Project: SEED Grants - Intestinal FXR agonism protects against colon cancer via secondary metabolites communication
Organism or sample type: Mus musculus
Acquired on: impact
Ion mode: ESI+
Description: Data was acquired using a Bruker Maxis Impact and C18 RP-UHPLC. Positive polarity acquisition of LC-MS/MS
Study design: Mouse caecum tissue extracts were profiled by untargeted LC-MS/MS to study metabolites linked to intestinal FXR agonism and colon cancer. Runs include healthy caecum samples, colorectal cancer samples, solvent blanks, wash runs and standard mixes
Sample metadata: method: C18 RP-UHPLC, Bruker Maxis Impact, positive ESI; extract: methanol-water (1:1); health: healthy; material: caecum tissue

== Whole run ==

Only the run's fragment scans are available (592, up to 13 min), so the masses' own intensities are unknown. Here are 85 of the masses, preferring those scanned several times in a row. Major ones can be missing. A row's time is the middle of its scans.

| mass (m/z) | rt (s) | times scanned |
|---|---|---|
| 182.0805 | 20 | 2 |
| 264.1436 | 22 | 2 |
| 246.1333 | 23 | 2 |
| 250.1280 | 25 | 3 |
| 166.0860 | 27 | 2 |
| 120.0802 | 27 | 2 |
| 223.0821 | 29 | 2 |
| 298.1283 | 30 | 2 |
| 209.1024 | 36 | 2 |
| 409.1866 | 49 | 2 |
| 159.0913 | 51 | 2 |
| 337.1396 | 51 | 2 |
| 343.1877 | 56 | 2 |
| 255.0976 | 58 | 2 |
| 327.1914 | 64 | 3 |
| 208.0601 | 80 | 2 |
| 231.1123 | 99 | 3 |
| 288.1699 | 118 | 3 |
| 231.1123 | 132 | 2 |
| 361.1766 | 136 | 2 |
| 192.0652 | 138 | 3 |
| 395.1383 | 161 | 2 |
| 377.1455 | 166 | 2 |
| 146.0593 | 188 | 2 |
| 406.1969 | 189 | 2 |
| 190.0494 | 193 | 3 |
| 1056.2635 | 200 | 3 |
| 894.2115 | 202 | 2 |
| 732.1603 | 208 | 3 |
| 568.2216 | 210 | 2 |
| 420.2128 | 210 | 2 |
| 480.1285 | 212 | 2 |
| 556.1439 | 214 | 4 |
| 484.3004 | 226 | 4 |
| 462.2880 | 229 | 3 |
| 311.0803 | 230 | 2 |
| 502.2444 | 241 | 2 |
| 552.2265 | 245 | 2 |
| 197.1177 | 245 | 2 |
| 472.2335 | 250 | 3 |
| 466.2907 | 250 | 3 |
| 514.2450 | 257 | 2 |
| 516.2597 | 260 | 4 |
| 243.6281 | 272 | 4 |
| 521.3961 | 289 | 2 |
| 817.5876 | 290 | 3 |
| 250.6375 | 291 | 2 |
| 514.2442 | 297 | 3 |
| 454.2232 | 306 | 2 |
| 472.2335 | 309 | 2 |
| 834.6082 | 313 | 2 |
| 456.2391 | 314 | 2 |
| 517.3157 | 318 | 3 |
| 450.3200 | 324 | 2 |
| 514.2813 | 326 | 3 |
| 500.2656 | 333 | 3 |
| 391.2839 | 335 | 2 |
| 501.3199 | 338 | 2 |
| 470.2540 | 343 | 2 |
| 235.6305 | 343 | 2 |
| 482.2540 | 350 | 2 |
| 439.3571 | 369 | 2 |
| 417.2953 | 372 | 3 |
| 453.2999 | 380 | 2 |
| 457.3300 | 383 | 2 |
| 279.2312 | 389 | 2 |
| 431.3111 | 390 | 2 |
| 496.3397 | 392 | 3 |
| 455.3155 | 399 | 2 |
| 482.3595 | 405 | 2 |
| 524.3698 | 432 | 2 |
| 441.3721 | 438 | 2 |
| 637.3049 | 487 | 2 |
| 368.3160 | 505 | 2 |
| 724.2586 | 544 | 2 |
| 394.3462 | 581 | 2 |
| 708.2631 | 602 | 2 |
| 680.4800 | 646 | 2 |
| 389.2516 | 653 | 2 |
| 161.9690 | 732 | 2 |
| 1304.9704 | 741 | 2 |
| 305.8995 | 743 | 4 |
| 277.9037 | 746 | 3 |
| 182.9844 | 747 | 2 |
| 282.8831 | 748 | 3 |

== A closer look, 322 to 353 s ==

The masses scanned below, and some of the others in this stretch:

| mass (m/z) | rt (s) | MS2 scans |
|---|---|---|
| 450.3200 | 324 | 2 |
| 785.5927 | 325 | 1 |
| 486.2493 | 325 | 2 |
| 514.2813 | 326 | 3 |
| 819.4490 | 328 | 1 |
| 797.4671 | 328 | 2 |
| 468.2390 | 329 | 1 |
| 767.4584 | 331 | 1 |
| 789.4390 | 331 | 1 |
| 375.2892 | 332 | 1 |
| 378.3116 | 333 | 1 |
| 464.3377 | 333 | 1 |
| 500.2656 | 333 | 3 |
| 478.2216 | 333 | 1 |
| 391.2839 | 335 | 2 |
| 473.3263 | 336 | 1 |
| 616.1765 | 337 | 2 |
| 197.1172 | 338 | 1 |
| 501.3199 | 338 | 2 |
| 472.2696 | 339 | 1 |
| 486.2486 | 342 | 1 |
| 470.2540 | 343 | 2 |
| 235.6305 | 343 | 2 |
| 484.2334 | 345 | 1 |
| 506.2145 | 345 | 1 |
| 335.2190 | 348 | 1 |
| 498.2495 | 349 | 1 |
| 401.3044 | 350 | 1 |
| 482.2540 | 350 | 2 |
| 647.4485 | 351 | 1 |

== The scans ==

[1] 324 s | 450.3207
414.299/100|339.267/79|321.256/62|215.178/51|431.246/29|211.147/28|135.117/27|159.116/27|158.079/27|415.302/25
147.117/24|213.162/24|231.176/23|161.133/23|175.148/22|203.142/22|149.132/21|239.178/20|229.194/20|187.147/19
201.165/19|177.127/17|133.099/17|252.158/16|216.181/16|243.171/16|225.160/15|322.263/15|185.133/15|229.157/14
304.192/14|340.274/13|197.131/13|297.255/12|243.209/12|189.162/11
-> [M+H]+ of C26H43NO5, probably Glycoursodeoxycholic acid, CC(CCC(=O)NCC(=O)O)C1CCC2C3C(O)CC4CC(O)CCC4(C)C3CCC12C. Class: Steroids and steroid derivatives.
Chance of each structure for C26H43NO5 [M+H]+: 81% Glycoursodeoxycholic acid, CC(CCC(=O)NCC(=O)O)C1CCC2C3C(O)CC4CC(O)CCC4(C)C3CCC12C; 3% glycodeoxycholic acid, CC(CCC(=O)NCC(=O)O)C1CCC2C3CCC4CC(O)CCC4(C)C3CC(O)C12C; 16% other
Peaks: 414.299 C26H40NO3+; 340.274 C24H36O+•; 339.267 C24H35O+; 322.263 C24H34+•; 321.256 C24H33+; 252.158 C14H22NO3+; 243.209 C18H27+; 239.178 C18H23+; 229.194 C17H25+; 229.157 C16H21O+; 215.178 C16H23+; 213.162 C16H21+; 211.147 C16H19+; 203.142 C14H19O+; 197.131 C15H17+; 187.147 C14H19+; 177.127 C12H17O+; 175.148 C13H19+; 161.133 C12H17+; 159.116 C12H15+; 149.132 C11H17+; 147.117 C11H15+; 135.117 C10H15+

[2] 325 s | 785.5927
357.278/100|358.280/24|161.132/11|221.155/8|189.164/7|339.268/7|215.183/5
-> Ion formula C48H81O8+; adduct and structure open. Class: Steroids and steroid derivatives.
Peaks: 357.278 C24H37O2+; 339.268 C24H35O+; 189.164 C14H21+; 161.132 C12H17+

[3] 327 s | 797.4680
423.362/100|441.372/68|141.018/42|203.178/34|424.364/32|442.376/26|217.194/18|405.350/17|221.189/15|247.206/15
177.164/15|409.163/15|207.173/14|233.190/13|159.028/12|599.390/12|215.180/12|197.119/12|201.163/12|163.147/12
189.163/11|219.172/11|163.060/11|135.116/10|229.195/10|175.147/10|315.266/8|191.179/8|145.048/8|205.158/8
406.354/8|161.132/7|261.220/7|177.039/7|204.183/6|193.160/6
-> [M+H]+ of C42H68O14; a weak lead is Soyasaponin III, CC1(C)CC(O)C2(C)CCC3(C)C(=CCC4C5(C)CCC(OC6OC(C(=O)O)C(O)C(O)C6OC6OC(CO)C(O)C(O)C6O)C(C)(CO)C5CCC43C)C2C1 or something close to it. Class: Prenol lipids.
Peaks: 599.390 C36H55O7+; 441.372 C30H49O2+; 423.362 C30H47O+; 409.163 C24H25O6+; 405.350 C30H45+; 315.266 C22H35O+; 261.220 C18H29O+; 233.190 C16H25O+; 229.195 C17H25+; 221.189 C15H25O+; 219.172 C15H23O+; 217.194 C16H25+; 215.180 C16H23+; 207.173 C14H23O+; 205.158 C14H21O+; 203.178 C15H23+; 201.163 C15H21+; 191.179 C14H23+; 189.163 C14H21+; 177.039 C6H9O6+; 175.147 C13H19+; 163.147 C12H19+; 161.132 C12H17+; 159.028 C6H7O5+; 145.048 C6H9O4+; 141.018 C6H5O4+; 135.116 C10H15+

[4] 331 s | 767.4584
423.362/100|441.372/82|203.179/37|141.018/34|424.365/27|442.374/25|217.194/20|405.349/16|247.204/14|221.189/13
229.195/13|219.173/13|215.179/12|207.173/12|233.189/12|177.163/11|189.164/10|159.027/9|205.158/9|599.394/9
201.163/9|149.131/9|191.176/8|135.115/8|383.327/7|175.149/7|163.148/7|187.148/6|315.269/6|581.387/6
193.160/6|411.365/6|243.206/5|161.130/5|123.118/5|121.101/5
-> Likely Soyasaponin IV, CC1(C)CC(O)C2(C)CCC3(C)C(=CCC4C5(C)CCC(OC6OC(C(=O)O)C(O)C(O)C6OC6OCC(O)C(O)C6O)C(C)(CO)C5CCC43C)C2C1 or a close isomer (C41H66O13, [M+H]+).
Chance of each structure for C41H66O13 [M+H]+: 31% Soyasaponin IV, CC1(C)CC(O)C2(C)CCC3(C)C(=CCC4C5(C)CCC(OC6OC(C(=O)O)C(O)C(O)C6OC6OCC(O)C(O)C6O)C(C)(CO)C5CCC43C)C2C1; 5% CC1(C)CC(O)C2(C)CCC3(C)C(=CCC4C5(C)CCC(OC6OC(C(=O)O)C(O)C(O)C6OC6OC(CO)C(O)C6O)C(C)(CO)C5CCC43C)C2C1; 64% other
Peaks: 599.394 C36H55O7+; 581.387 C29H57O11+; 441.372 C30H49O2+; 423.362 C30H47O+; 405.349 C30H45+; 247.204 C17H27O+; 233.189 C16H25O+; 229.195 C17H25+; 221.189 C15H25O+; 219.173 C15H23O+; 217.194 C16H25+; 215.179 C16H23+; 207.173 C14H23O+; 205.158 C14H21O+; 203.179 C15H23+; 201.163 C15H21+; 189.164 C14H21+; 187.148 C14H19+; 177.163 C13H21+; 163.148 C12H19+; 159.027 C6H7O5+; 149.131 C11H17+; 141.018 C6H5O4+; 121.101 C9H13+

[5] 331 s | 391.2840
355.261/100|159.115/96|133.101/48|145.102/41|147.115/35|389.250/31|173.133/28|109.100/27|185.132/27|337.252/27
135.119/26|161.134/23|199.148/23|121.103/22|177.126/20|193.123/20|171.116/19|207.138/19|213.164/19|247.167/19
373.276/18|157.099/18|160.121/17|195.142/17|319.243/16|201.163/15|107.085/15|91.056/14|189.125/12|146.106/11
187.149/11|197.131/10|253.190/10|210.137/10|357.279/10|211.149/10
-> Ion formula C24H39O4+; adduct and structure open. This scan alone may not settle the call.

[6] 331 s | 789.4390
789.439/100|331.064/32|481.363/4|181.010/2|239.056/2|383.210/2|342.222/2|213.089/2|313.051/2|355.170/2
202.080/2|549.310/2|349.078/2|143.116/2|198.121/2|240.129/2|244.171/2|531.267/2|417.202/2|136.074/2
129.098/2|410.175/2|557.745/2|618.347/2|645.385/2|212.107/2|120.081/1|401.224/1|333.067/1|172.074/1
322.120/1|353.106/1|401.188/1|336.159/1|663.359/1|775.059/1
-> Comes out with scan 4, and the two masses fit one molecule, C41H66O13, as [M+H]+ there and [M+Na]+ here. The ion is then C41H66NaO13+.
Peaks: 789.439 precursor; 645.385 C33H57O12+; 481.363 C30H50NaO3+; 401.188 C30H25O+; 355.170 C16H28NaO7+; 353.106 C13H21O11+; 313.051 C11H14NaO9+; 213.089 C12H14NaO2+; 181.010 C6H6NaO5+

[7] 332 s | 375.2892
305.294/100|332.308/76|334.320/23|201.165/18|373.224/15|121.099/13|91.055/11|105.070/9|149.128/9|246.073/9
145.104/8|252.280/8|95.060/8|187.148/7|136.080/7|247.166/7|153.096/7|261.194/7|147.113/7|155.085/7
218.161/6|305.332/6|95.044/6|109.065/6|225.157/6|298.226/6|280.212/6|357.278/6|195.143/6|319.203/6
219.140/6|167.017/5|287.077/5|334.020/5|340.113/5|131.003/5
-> Tentative composition C24H39O3+. Much of the strong signal is not assigned to this ion.

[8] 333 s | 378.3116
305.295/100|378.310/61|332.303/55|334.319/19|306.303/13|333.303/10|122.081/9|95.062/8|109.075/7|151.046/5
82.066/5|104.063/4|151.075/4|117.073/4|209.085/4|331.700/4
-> Ion C22H40N3O2+, likely [M+H]+ of C22H39N3O2; structure open. Class: Carboxylic acids and derivatives.
Chance of each structure for C22H39N3O2 [M+H]+: 19% CCCCCCCCCCCCCCCC1NC(C(=O)O)Cc2[nH]cnc21 (in silico); 81% other
Peaks: 378.310 precursor; 334.319 C21H40N3+; 332.303 C21H38N3+; 305.295 C20H37N2+; 151.075 C9H11O2+; 109.075 C6H9N2+; 82.066 C5H8N+

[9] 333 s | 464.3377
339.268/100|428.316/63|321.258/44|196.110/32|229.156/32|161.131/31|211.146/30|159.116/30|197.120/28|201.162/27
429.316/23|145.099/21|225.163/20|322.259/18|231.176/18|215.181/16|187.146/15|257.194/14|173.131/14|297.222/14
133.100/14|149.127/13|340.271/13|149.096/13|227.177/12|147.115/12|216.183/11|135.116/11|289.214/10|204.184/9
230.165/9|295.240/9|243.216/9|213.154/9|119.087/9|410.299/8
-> [M+H]+ of C27H45NO5: Ala-DCA, CC(NC(=O)CCC(C)C1CCC2C3CCC4CC(O)CCC4(C)C3CC(O)C12C)C(=O)O, or an isomer much like it. Class: Steroids and steroid derivatives.
Peaks: 428.316 C27H42NO3+; 339.268 C24H35O+; 321.258 C24H33+; 289.214 C19H29O2+; 225.163 C17H21+; 211.146 C16H19+; 201.162 C15H21+; 197.120 C14H15N+•; 196.110 C14H14N+; 173.131 C13H17+; 161.131 C12H17+; 159.116 C12H15+; 149.096 C10H13O+; 135.116 C10H15+; 133.100 C10H13+

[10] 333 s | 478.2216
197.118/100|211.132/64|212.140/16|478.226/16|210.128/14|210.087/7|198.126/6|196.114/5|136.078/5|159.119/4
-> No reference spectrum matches. Candidate ion formulas, none certain: C23H37NNaO6S+ 0.10.

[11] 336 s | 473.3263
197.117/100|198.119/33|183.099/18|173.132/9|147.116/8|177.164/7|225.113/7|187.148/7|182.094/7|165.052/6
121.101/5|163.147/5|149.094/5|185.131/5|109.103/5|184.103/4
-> Ion C29H45O5+, likely [M+H]+ of C29H44O5; structure open. This scan alone may not settle the call.
Peaks: 197.117 C11H17O3+; 187.148 C14H19+; 185.131 C14H17+; 177.164 C13H21+; 173.132 C13H17+; 163.147 C12H19+; 147.116 C11H15+; 121.101 C9H13+

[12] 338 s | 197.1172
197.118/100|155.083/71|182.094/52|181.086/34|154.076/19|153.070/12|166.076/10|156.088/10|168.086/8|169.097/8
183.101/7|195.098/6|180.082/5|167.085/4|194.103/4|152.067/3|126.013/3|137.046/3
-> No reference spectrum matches. No confident formula. Neutral losses: CH5N to 166.076.

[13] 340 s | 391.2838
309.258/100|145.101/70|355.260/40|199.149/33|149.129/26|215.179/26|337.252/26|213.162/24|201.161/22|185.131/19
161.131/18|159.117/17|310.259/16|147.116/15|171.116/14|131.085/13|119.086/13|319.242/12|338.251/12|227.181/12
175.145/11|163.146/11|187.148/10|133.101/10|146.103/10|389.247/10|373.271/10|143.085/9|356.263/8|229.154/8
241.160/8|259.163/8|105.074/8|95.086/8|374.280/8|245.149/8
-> Neutral formula C24H38O4 ([M+H]+); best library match 12-Ketolithocholic acid, SMILES CC(CCC(=O)O)C1CCC2C3CCC4CC(O)CCC4(C)C3CC(=O)C12C. Belongs to Lipids and lipid-like molecules / Steroids and steroid derivatives.
Peaks: 373.271 C24H37O3+; 355.260 C24H35O2+; 337.252 C24H33O+; 319.242 C24H31+; 309.258 C23H33+; 215.179 C16H23+; 213.162 C16H21+; 187.148 C14H19+; 185.131 C14H17+; 171.116 C13H15+; 159.117 C12H15+; 147.116 C11H15+; 145.101 C11H13+; 133.101 C10H13+; 131.085 C10H11+

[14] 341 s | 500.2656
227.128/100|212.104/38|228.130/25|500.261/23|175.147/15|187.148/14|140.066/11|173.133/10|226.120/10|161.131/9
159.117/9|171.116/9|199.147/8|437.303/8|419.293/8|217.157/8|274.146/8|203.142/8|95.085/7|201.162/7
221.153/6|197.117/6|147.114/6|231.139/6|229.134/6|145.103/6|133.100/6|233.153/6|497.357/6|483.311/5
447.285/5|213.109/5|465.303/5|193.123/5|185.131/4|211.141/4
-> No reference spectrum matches. No confident formula. Low-mass fragments fit 171.116 C13H15+, 161.131 C12H17+, 95.085 C7H11+.

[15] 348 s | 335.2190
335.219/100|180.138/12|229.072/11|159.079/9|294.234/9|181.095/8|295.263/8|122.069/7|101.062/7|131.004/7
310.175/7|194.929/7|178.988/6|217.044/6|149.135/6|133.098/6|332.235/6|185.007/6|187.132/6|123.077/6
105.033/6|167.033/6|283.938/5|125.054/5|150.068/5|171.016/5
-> Tentative composition C20H31O4+. This scan alone may not settle the call.

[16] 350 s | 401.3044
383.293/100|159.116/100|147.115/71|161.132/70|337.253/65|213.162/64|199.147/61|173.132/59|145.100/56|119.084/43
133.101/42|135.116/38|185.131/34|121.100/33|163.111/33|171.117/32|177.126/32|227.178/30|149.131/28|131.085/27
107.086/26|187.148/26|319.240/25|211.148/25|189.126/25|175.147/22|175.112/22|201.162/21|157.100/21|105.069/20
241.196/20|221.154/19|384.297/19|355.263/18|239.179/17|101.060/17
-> [M+H-2H2O]+ of C26H44O5; best candidate, uncertain: CCOC(=O)CCC(C)C1CCC2C3C(O)C(O)C4CC(O)CCC4(C)C3CCC12C. Class: Steroids and steroid derivatives.
Chance of each structure: 54% CCOC(=O)CCC(C)C1CCC2C3C(O)C(O)C4CC(O)CCC4(C)C3CCC12C as [M+H-2H2O]+; 4% CCOC(=O)CCC(C)C1CCC2C3C=CC4=CC(O)CCC4(C)C3CCC12C as [M+H]+; 42% other
Peaks: 383.293 C26H39O2+; 355.263 C24H35O2+; 337.253 C24H33O+; 319.240 C24H31+; 239.179 C18H23+; 227.178 C17H23+; 213.162 C16H21+; 211.148 C16H19+; 201.162 C15H21+; 199.147 C15H19+; 189.126 C13H17O+; 187.148 C14H19+; 185.131 C14H17+; 177.126 C12H17O+; 175.147 C13H19+; 173.132 C13H17+; 171.117 C13H15+; 163.111 C11H15O+; 161.132 C12H17+; 159.116 C12H15+; 157.100 C12H13+; 149.131 C11H17+; 147.115 C11H15+; 135.116 C10H15+; 133.101 C10H13+; 131.085 C10H11+; 121.100 C9H13+; 119.084 C9H11+; 107.086 C8H11+; 105.069 C8H9+

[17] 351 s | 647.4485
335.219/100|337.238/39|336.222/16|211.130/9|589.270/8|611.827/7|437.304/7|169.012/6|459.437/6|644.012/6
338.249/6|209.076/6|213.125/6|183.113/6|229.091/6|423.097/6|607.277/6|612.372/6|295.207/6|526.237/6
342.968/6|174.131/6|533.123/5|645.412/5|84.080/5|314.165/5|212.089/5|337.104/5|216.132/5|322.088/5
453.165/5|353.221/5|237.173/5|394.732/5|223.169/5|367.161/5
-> Tentative composition C36H64NaO8+.
Peaks: 459.437 C28H59O4+; 229.091 C7H17O8+; 223.169 C14H23O2+; 213.125 C13H18NaO+; 211.130 C10H20NaO3+; 169.012 C7H5O5+

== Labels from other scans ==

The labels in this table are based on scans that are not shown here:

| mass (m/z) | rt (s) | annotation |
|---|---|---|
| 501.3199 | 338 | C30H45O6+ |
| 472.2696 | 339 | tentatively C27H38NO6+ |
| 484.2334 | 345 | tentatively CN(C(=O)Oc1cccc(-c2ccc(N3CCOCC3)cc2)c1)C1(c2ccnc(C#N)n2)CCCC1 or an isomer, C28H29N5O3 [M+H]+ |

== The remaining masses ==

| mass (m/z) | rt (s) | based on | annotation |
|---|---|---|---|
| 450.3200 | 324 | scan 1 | likely Glycoursodeoxycholic acid, C26H43NO5 [M+H]+ |
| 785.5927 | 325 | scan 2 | C48H81O8+ |
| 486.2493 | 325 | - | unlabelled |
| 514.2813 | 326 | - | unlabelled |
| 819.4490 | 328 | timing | probably [M+Na]+ of the molecule that gives 797.4671 (tentatively Soyasaponin III or an isomer) |
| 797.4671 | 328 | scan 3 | tentatively Soyasaponin III or an isomer, C42H68O14 [M+H]+ |
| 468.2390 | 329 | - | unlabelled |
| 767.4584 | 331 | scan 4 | likely Soyasaponin IV or an isomer, C41H66O13 [M+H]+ |
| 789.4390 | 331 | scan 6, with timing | probably [M+Na]+ of the molecule that gives 767.4584 (likely Soyasaponin IV or an isomer) |
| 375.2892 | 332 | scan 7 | tentatively C24H39O3+ (the spectrum may be mixed) |
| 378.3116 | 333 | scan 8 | probably C22H39N3O2 [M+H]+ |
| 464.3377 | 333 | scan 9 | Ala-DCA or an isomer, C27H45NO5 [M+H]+ |
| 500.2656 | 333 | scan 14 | unlabelled |
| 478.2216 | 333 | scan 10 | unlabelled |
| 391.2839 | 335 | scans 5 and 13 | putatively 12-Ketolithocholic acid, C24H38O4 [M+H]+ |
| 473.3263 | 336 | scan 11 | probably C29H44O5 [M+H]+ |
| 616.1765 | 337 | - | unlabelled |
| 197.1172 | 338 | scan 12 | unlabelled |
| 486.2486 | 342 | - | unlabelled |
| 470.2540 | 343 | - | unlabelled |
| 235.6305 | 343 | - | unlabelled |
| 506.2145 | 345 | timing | probably [M+Na]+ of the molecule that gives 484.2334 (C28H29N5O3) |
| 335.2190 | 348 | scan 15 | tentatively C20H31O4+ |
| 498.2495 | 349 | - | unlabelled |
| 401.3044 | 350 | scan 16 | tentatively CCOC(=O)CCC(C)C1CCC2C3C(O)C(O)C4CC(O)CCC4(C)C3CCC12C, C26H44O5 [M+H-2H2O]+ |
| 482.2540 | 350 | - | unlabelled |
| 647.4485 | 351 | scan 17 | tentatively C36H64NaO8+ |

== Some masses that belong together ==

- At 328 s, 2 masses probably come from one molecule, tentatively Soyasaponin III or an isomer (C42H68O14): 797.4671 [M+H]+ and 819.4490 [M+Na]+.
- At 331 s, 2 masses probably come from one molecule, likely Soyasaponin IV or an isomer (C41H66O13): 767.4584 [M+H]+ and 789.4390 [M+Na]+.
- At 345 s, 2 masses probably come from one molecule, tentatively CN(C(=O)Oc1cccc(-c2ccc(N3CCOCC3)cc2)c1)C1(c2ccnc(C#N)n2)CCCC1 or an isomer (C28H29N5O3): 484.2334 [M+H]+ and 506.2145 [M+Na]+.